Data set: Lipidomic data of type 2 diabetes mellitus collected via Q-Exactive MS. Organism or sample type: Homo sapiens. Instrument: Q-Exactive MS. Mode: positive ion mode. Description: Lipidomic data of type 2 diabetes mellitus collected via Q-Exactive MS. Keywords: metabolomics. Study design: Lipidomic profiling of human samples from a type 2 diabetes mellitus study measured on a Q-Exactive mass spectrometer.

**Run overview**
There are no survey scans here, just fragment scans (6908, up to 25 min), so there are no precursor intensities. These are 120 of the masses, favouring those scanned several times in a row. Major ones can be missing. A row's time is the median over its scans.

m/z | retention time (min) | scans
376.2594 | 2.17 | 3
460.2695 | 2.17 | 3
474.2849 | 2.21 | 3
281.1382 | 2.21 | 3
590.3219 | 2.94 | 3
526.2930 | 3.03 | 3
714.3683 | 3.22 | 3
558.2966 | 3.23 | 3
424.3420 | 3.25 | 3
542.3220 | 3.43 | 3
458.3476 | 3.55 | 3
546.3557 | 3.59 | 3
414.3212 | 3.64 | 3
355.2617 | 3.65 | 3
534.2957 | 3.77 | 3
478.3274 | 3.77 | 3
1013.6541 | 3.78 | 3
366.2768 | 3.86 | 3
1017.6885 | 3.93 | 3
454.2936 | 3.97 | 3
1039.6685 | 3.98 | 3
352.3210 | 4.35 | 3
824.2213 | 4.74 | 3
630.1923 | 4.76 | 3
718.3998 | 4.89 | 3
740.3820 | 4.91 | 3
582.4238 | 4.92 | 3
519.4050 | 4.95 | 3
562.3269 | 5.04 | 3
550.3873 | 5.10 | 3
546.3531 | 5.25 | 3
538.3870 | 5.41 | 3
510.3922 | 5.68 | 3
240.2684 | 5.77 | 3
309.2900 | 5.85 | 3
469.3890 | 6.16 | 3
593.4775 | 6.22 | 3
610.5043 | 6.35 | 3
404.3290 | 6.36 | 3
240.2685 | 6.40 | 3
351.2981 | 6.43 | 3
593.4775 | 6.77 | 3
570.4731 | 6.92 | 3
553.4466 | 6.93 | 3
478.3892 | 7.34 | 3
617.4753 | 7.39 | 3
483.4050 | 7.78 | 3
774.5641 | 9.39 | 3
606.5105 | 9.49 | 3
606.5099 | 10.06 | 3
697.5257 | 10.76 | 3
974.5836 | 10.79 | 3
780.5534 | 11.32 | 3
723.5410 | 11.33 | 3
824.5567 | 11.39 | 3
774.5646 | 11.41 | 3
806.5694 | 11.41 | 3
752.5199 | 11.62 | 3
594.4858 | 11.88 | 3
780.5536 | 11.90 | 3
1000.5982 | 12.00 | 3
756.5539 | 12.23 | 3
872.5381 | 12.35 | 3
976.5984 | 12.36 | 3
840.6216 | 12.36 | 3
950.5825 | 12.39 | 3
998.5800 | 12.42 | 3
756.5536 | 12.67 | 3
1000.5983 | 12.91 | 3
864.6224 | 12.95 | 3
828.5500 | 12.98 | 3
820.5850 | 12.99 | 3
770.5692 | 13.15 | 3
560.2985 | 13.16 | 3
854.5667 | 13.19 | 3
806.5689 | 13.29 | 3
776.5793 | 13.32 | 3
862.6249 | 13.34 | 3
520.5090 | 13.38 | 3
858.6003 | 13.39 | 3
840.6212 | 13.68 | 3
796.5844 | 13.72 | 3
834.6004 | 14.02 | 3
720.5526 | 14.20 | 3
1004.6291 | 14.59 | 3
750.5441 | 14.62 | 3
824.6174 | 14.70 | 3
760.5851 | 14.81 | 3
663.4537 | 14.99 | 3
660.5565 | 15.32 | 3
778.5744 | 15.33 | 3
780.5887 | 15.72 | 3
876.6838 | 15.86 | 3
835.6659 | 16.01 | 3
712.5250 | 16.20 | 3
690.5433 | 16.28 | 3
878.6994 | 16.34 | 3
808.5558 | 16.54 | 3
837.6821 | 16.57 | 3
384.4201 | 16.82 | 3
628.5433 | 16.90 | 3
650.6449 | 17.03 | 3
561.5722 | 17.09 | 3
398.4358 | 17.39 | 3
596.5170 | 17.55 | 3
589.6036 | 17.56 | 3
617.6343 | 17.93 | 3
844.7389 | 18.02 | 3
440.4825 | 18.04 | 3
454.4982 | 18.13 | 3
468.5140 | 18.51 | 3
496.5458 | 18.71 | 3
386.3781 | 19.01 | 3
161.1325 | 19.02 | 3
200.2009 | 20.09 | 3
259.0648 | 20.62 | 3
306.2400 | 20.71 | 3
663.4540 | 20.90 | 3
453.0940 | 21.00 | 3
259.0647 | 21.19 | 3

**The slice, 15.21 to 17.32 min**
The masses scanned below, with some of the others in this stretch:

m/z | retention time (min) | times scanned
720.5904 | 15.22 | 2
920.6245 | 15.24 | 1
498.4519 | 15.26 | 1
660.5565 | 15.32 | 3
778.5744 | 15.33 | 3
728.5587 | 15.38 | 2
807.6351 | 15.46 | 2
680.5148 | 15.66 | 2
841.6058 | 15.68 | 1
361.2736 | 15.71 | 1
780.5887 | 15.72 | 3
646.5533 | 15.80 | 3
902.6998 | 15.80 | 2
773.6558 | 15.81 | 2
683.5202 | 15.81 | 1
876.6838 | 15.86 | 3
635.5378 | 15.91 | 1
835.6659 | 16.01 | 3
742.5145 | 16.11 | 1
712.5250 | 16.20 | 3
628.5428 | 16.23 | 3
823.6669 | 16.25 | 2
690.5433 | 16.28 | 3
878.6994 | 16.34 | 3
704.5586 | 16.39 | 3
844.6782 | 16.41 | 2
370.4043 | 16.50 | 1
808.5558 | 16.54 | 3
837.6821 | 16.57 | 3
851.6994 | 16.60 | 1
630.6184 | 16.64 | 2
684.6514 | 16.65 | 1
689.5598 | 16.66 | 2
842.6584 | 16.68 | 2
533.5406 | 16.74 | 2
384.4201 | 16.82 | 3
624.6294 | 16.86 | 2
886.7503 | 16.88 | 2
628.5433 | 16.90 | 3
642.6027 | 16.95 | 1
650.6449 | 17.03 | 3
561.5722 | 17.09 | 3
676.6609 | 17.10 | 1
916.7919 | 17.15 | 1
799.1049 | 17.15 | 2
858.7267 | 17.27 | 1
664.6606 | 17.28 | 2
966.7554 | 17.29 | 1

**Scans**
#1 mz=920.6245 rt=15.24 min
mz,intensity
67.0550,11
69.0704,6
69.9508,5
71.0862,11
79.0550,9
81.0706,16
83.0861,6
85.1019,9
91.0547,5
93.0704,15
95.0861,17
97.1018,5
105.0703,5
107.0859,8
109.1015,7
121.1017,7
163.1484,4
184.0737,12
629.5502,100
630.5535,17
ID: By mass alone: 121.1017 C9H13+, 109.1015 C8H13+, 107.0859 C8H11+, 95.0861 C7H11+, 93.0704 C7H9+, 91.0547 C7H7+, 85.1019 C6H13+, 83.0861 C6H11+, 81.0706 C6H9+, 79.0550 C6H7+, 71.0862 C5H11+, 69.0704 C5H9+, 67.0550 C5H7+.

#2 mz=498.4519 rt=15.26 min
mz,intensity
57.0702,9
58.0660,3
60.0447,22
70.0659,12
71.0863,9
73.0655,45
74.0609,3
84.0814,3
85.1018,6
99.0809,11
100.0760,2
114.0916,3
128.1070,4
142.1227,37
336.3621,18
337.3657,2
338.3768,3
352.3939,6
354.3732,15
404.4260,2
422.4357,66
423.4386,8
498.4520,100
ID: The ion is C30H60NO4+.
Peak formulas, by exact mass:
m/z 57.0702 C4H9+
m/z 58.0660 C3H8N+
m/z 60.0447 C2H6NO+
m/z 70.0659 C4H8N+
m/z 71.0863 C5H11+
m/z 73.0655 C4H9O+
m/z 84.0814 C5H10N+
m/z 85.1018 C6H13+
m/z 99.0809 C6H11O+
m/z 114.0916 C6H12NO+
m/z 128.1070 C7H14NO+
m/z 142.1227 C8H16NO+
m/z 352.3939 C24H50N+
m/z 354.3732 C23H48NO+
m/z 422.4357 C28H56NO+
m/z 498.4520 C30H60NO4+ (precursor)

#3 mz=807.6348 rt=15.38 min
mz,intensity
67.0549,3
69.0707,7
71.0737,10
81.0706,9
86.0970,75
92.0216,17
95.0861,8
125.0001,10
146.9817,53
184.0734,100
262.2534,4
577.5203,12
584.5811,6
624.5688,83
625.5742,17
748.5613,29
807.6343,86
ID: The ion is C45H89N2NaO6P+. Likely class: Sphingolipids.
Peak formulas, by exact mass:
m/z 69.0707 C5H9+
m/z 81.0706 C6H9+
m/z 86.0970 C5H12N+
m/z 95.0861 C7H11+
m/z 146.9817 C2H5NaO4P+
m/z 807.6343 C45H89N2NaO6P+ (precursor)

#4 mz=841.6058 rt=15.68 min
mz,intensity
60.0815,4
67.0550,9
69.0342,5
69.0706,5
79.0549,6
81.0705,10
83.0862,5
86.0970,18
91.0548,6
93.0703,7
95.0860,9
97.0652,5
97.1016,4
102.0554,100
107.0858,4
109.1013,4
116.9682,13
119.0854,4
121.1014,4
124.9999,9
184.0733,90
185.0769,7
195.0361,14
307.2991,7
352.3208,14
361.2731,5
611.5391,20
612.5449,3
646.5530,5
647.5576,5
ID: By mass alone: 102.0554 C4H8NO2+, 97.0652 C6H9O+, 95.0860 C7H11+, 93.0703 C7H9+, 91.0548 C7H7+, 86.0970 C5H12N+, 81.0705 C6H9+, 79.0549 C6H7+, 69.0706 C5H9+, 67.0550 C5H7+.

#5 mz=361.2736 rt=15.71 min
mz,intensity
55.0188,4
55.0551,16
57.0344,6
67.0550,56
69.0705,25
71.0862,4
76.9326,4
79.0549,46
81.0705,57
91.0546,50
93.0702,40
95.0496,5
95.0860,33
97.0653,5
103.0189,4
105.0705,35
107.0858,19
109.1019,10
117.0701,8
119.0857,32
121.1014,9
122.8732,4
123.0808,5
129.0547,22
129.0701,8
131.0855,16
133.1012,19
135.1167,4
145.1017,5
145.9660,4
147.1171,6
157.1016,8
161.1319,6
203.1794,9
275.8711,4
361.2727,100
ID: By mass alone: 157.1016 C12H13+, 147.1171 C11H15+, 145.1017 C11H13+, 133.1012 C10H13+, 131.0855 C10H11+, 129.0701 C10H9+, 129.0547 C6H9O3+, 123.0808 C8H11O+, 121.1014 C9H13+, 119.0857 C9H11+, 117.0701 C9H9+, 109.1019 C8H13+, 107.0858 C8H11+, 105.0705 C8H9+, 97.0653 C6H9O+, 95.0860 C7H11+, 95.0496 C6H7O+, 93.0702 C7H9+, 91.0546 C7H7+, 81.0705 C6H9+, 79.0549 C6H7+, 71.0862 C5H11+, 69.0705 C5H9+. Commonly read as 91.0546 (benzyl or tropylium), though other structures fit.

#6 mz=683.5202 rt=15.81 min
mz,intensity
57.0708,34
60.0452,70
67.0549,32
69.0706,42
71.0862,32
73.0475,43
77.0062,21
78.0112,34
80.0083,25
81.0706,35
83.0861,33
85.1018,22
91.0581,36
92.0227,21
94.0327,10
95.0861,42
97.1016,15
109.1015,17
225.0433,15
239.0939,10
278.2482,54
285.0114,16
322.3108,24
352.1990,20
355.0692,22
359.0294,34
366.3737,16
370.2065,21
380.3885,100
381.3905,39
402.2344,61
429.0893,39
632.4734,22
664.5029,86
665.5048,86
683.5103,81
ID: By mass alone: 109.1015 C8H13+, 97.1016 C7H13+, 95.0861 C7H11+, 85.1018 C6H13+, 83.0861 C6H11+, 81.0706 C6H9+, 71.0862 C5H11+, 69.0706 C5H9+, 67.0549 C5H7+.

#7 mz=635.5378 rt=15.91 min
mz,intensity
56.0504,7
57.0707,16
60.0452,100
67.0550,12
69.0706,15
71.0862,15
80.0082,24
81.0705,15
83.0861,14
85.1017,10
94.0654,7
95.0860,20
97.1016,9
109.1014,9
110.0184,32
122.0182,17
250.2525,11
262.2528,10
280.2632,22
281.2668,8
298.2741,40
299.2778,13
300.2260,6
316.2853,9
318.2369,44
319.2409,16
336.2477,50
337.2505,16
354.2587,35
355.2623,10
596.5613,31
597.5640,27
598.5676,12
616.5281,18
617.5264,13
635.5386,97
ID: By mass alone: 109.1014 C8H13+, 97.1016 C7H13+, 95.0860 C7H11+, 94.0654 C6H8N+, 85.1017 C6H13+, 83.0861 C6H11+, 81.0705 C6H9+, 71.0862 C5H11+, 69.0706 C5H9+, 67.0550 C5H7+.

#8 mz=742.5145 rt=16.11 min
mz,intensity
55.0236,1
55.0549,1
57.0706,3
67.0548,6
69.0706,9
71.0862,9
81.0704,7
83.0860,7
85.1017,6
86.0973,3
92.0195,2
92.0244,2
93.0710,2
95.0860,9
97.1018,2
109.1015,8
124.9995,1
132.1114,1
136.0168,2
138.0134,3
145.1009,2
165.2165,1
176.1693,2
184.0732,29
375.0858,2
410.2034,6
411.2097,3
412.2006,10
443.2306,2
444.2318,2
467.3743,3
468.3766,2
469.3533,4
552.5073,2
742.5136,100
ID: By mass alone: 109.1015 C8H13+, 97.1018 C7H13+, 95.0860 C7H11+, 92.0244 C4H2N3+, 86.0973 C5H12N+, 85.1017 C6H13+, 83.0860 C6H11+, 81.0704 C6H9+, 71.0862 C5H11+, 69.0706 C5H9+, 67.0548 C5H7+, 57.0706 C4H9+.

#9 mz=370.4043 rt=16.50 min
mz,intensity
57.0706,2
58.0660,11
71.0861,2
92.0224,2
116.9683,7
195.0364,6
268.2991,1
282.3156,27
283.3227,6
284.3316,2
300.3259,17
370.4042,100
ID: The ion is C24H52NO+. Likely class: Organonitrogen compounds.
Peak formulas, by exact mass:
m/z 57.0706 C4H9+
m/z 58.0660 C3H8N+
m/z 71.0861 C5H11+
m/z 282.3156 C19H40N+
m/z 284.3316 C19H42N+
m/z 370.4042 C24H52NO+ (precursor)

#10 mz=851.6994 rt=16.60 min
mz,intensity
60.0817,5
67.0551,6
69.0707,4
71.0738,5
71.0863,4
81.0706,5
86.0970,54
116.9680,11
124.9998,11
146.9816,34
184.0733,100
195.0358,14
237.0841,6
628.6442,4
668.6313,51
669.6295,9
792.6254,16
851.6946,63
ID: By mass alone: 86.0970 C5H12N+, 81.0706 C6H9+.

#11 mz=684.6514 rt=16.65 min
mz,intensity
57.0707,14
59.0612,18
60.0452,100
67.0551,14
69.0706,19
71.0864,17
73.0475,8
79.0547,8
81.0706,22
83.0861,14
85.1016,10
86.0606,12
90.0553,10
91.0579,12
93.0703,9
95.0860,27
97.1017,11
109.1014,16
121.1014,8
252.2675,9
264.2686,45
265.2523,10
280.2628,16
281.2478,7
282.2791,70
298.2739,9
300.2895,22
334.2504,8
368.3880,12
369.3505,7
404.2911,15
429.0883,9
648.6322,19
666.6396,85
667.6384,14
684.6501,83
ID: C42H86NO5+; most likely C42H85NO5 as [M+H]+. No structure assigned. Likely class: Sphingolipids.
Peak formulas, by exact mass:
m/z 57.0707 C4H9+
m/z 60.0452 C2H6NO+
m/z 67.0551 C5H7+
m/z 69.0706 C5H9+
m/z 71.0864 C5H11+
m/z 79.0547 C6H7+
m/z 81.0706 C6H9+
m/z 83.0861 C6H11+
m/z 85.1016 C6H13+
m/z 86.0606 C4H8NO+
m/z 90.0553 C3H8NO2+
m/z 93.0703 C7H9+
m/z 95.0860 C7H11+
m/z 97.1017 C7H13+
m/z 109.1014 C8H13+
m/z 121.1014 C9H13+
m/z 264.2686 C18H34N+
m/z 281.2478 C18H33O2+
m/z 648.6322 C42H82NO3+
m/z 666.6396 C42H84NO4+
m/z 684.6501 C42H86NO5+ (precursor)

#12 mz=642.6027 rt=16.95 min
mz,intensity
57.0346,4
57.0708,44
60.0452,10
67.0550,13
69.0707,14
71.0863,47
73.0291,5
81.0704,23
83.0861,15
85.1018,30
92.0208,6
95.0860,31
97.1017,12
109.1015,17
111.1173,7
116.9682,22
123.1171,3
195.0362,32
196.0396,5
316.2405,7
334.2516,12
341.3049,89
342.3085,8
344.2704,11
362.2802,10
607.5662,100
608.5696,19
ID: The ion is C39H80NO5+. Likely class: Glycerolipids.
Peak formulas, by exact mass:
m/z 57.0346 C3H5O+
m/z 57.0708 C4H9+
m/z 67.0550 C5H7+
m/z 69.0707 C5H9+
m/z 71.0863 C5H11+
m/z 73.0291 C3H5O2+
m/z 81.0704 C6H9+
m/z 83.0861 C6H11+
m/z 85.1018 C6H13+
m/z 95.0860 C7H11+
m/z 97.1017 C7H13+
m/z 109.1015 C8H13+
m/z 111.1173 C8H15+
m/z 607.5662 C39H75O4+

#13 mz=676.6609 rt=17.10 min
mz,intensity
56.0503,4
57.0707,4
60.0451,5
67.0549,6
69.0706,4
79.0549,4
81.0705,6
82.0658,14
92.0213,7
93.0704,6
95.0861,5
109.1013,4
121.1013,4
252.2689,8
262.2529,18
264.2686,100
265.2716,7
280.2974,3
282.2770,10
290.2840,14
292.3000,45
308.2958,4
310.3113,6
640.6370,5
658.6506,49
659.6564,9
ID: C44H86NO3+; most likely C44H85NO3 as [M+H]+. No structure assigned. Likely class: Sphingolipids.
Peak formulas, by exact mass:
m/z 57.0707 C4H9+
m/z 60.0451 C2H6NO+
m/z 67.0549 C5H7+
m/z 69.0706 C5H9+
m/z 79.0549 C6H7+
m/z 81.0705 C6H9+
m/z 82.0658 C5H8N+
m/z 93.0704 C7H9+
m/z 95.0861 C7H11+
m/z 109.1013 C8H13+
m/z 252.2689 C17H34N+
m/z 262.2529 C18H32N+
m/z 264.2686 C18H34N+
m/z 292.3000 C20H38N+
m/z 310.3113 C20H40NO+
m/z 658.6506 C44H84NO2+

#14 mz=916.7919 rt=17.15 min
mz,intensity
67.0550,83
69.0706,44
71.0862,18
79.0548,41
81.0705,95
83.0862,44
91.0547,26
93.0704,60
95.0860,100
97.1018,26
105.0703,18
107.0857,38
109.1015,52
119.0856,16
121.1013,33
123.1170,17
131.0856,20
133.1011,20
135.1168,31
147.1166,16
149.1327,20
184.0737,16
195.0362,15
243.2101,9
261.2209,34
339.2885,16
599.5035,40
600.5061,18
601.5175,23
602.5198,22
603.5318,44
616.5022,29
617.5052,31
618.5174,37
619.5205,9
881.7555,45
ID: The ion is C57H106NO7+. Likely class: Glycerolipids.
Peak formulas, by exact mass:
m/z 67.0550 C5H7+
m/z 69.0706 C5H9+
m/z 71.0862 C5H11+
m/z 79.0548 C6H7+
m/z 81.0705 C6H9+
m/z 83.0862 C6H11+
m/z 91.0547 C7H7+
m/z 93.0704 C7H9+
m/z 95.0860 C7H11+
m/z 97.1018 C7H13+
m/z 105.0703 C8H9+
m/z 107.0857 C8H11+
m/z 109.1015 C8H13+
m/z 119.0856 C9H11+
m/z 121.1013 C9H13+
m/z 123.1170 C9H15+
m/z 131.0856 C10H11+
m/z 133.1011 C10H13+
m/z 135.1168 C10H15+
m/z 147.1166 C11H15+
m/z 149.1327 C11H17+
m/z 599.5035 C39H67O4+
m/z 617.5052 C38H67NO5+•

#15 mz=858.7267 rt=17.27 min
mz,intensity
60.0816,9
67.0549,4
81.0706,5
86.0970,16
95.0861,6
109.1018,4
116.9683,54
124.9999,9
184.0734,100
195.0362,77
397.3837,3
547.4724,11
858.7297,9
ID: By mass alone: 95.0861 C7H11+, 86.0970 C5H12N+, 81.0706 C6H9+.

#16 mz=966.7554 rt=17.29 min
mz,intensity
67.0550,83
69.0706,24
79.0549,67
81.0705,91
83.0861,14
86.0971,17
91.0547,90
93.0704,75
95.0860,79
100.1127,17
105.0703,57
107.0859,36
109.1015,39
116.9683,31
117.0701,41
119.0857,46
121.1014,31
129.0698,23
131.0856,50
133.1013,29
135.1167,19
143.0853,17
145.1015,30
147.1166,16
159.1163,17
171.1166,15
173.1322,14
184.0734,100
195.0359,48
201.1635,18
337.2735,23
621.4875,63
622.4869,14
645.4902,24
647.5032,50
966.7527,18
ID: The ion is best explained as C63H100NO6+.
Peak formulas, by exact mass:
m/z 67.0550 C5H7+
m/z 69.0706 C5H9+
m/z 79.0549 C6H7+
m/z 81.0705 C6H9+
m/z 83.0861 C6H11+
m/z 86.0971 C5H12N+
m/z 91.0547 C7H7+
m/z 93.0704 C7H9+
m/z 95.0860 C7H11+
m/z 100.1127 C6H14N+
m/z 105.0703 C8H9+
m/z 107.0859 C8H11+
m/z 109.1015 C8H13+
m/z 117.0701 C9H9+
m/z 119.0857 C9H11+
m/z 121.1014 C9H13+
m/z 129.0698 C10H9+
m/z 131.0856 C10H11+
m/z 133.1013 C10H13+
m/z 135.1167 C10H15+
m/z 143.0853 C11H11+
m/z 145.1015 C11H13+
m/z 147.1166 C11H15+
m/z 171.1166 C13H15+
m/z 173.1322 C13H17+
m/z 201.1635 C15H21+
m/z 622.4869 C40H64NO4+
m/z 645.4902 C43H65O4+
m/z 966.7527 C63H100NO6+ (precursor)

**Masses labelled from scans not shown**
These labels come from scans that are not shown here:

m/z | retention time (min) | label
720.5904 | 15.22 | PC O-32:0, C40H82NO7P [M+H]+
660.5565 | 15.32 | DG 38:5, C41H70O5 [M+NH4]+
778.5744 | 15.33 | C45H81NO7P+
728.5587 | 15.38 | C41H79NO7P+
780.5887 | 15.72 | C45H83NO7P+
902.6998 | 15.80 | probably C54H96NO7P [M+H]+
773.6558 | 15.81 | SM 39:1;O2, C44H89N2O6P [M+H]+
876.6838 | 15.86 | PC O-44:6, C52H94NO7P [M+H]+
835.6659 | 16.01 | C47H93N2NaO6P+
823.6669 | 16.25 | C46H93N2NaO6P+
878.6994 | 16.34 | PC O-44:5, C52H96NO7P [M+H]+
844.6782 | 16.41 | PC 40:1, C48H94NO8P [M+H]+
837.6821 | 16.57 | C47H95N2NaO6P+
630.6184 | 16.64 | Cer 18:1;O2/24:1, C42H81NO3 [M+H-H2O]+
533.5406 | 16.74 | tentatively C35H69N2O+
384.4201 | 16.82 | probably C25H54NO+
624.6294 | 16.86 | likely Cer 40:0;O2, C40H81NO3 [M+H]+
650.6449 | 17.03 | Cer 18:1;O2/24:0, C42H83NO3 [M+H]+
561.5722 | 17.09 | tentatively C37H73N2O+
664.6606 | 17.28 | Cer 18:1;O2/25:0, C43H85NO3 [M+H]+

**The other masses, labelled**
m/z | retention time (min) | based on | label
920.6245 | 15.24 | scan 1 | no label
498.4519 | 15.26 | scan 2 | C30H60NO4+
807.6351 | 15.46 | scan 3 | C45H89N2NaO6P+
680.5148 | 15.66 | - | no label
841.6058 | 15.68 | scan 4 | no label
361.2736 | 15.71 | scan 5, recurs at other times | no label (perhaps background, or a peak's tail)
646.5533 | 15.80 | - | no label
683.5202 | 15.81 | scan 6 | no label
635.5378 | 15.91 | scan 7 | no label
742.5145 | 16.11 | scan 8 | no label
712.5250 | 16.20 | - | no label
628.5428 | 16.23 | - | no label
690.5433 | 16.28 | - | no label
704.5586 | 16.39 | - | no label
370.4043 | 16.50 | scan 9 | C24H52NO+
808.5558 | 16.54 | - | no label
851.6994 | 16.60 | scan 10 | no label
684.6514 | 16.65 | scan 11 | probably C42H85NO5 [M+H]+
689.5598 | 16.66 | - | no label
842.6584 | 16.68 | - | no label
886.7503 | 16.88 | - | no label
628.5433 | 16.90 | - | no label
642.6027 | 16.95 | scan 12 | C39H80NO5+
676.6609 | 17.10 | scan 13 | probably C44H85NO3 [M+H]+
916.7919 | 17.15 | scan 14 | C57H106NO7+
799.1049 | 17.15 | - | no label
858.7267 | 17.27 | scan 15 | no label
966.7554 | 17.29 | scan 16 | C63H100NO6+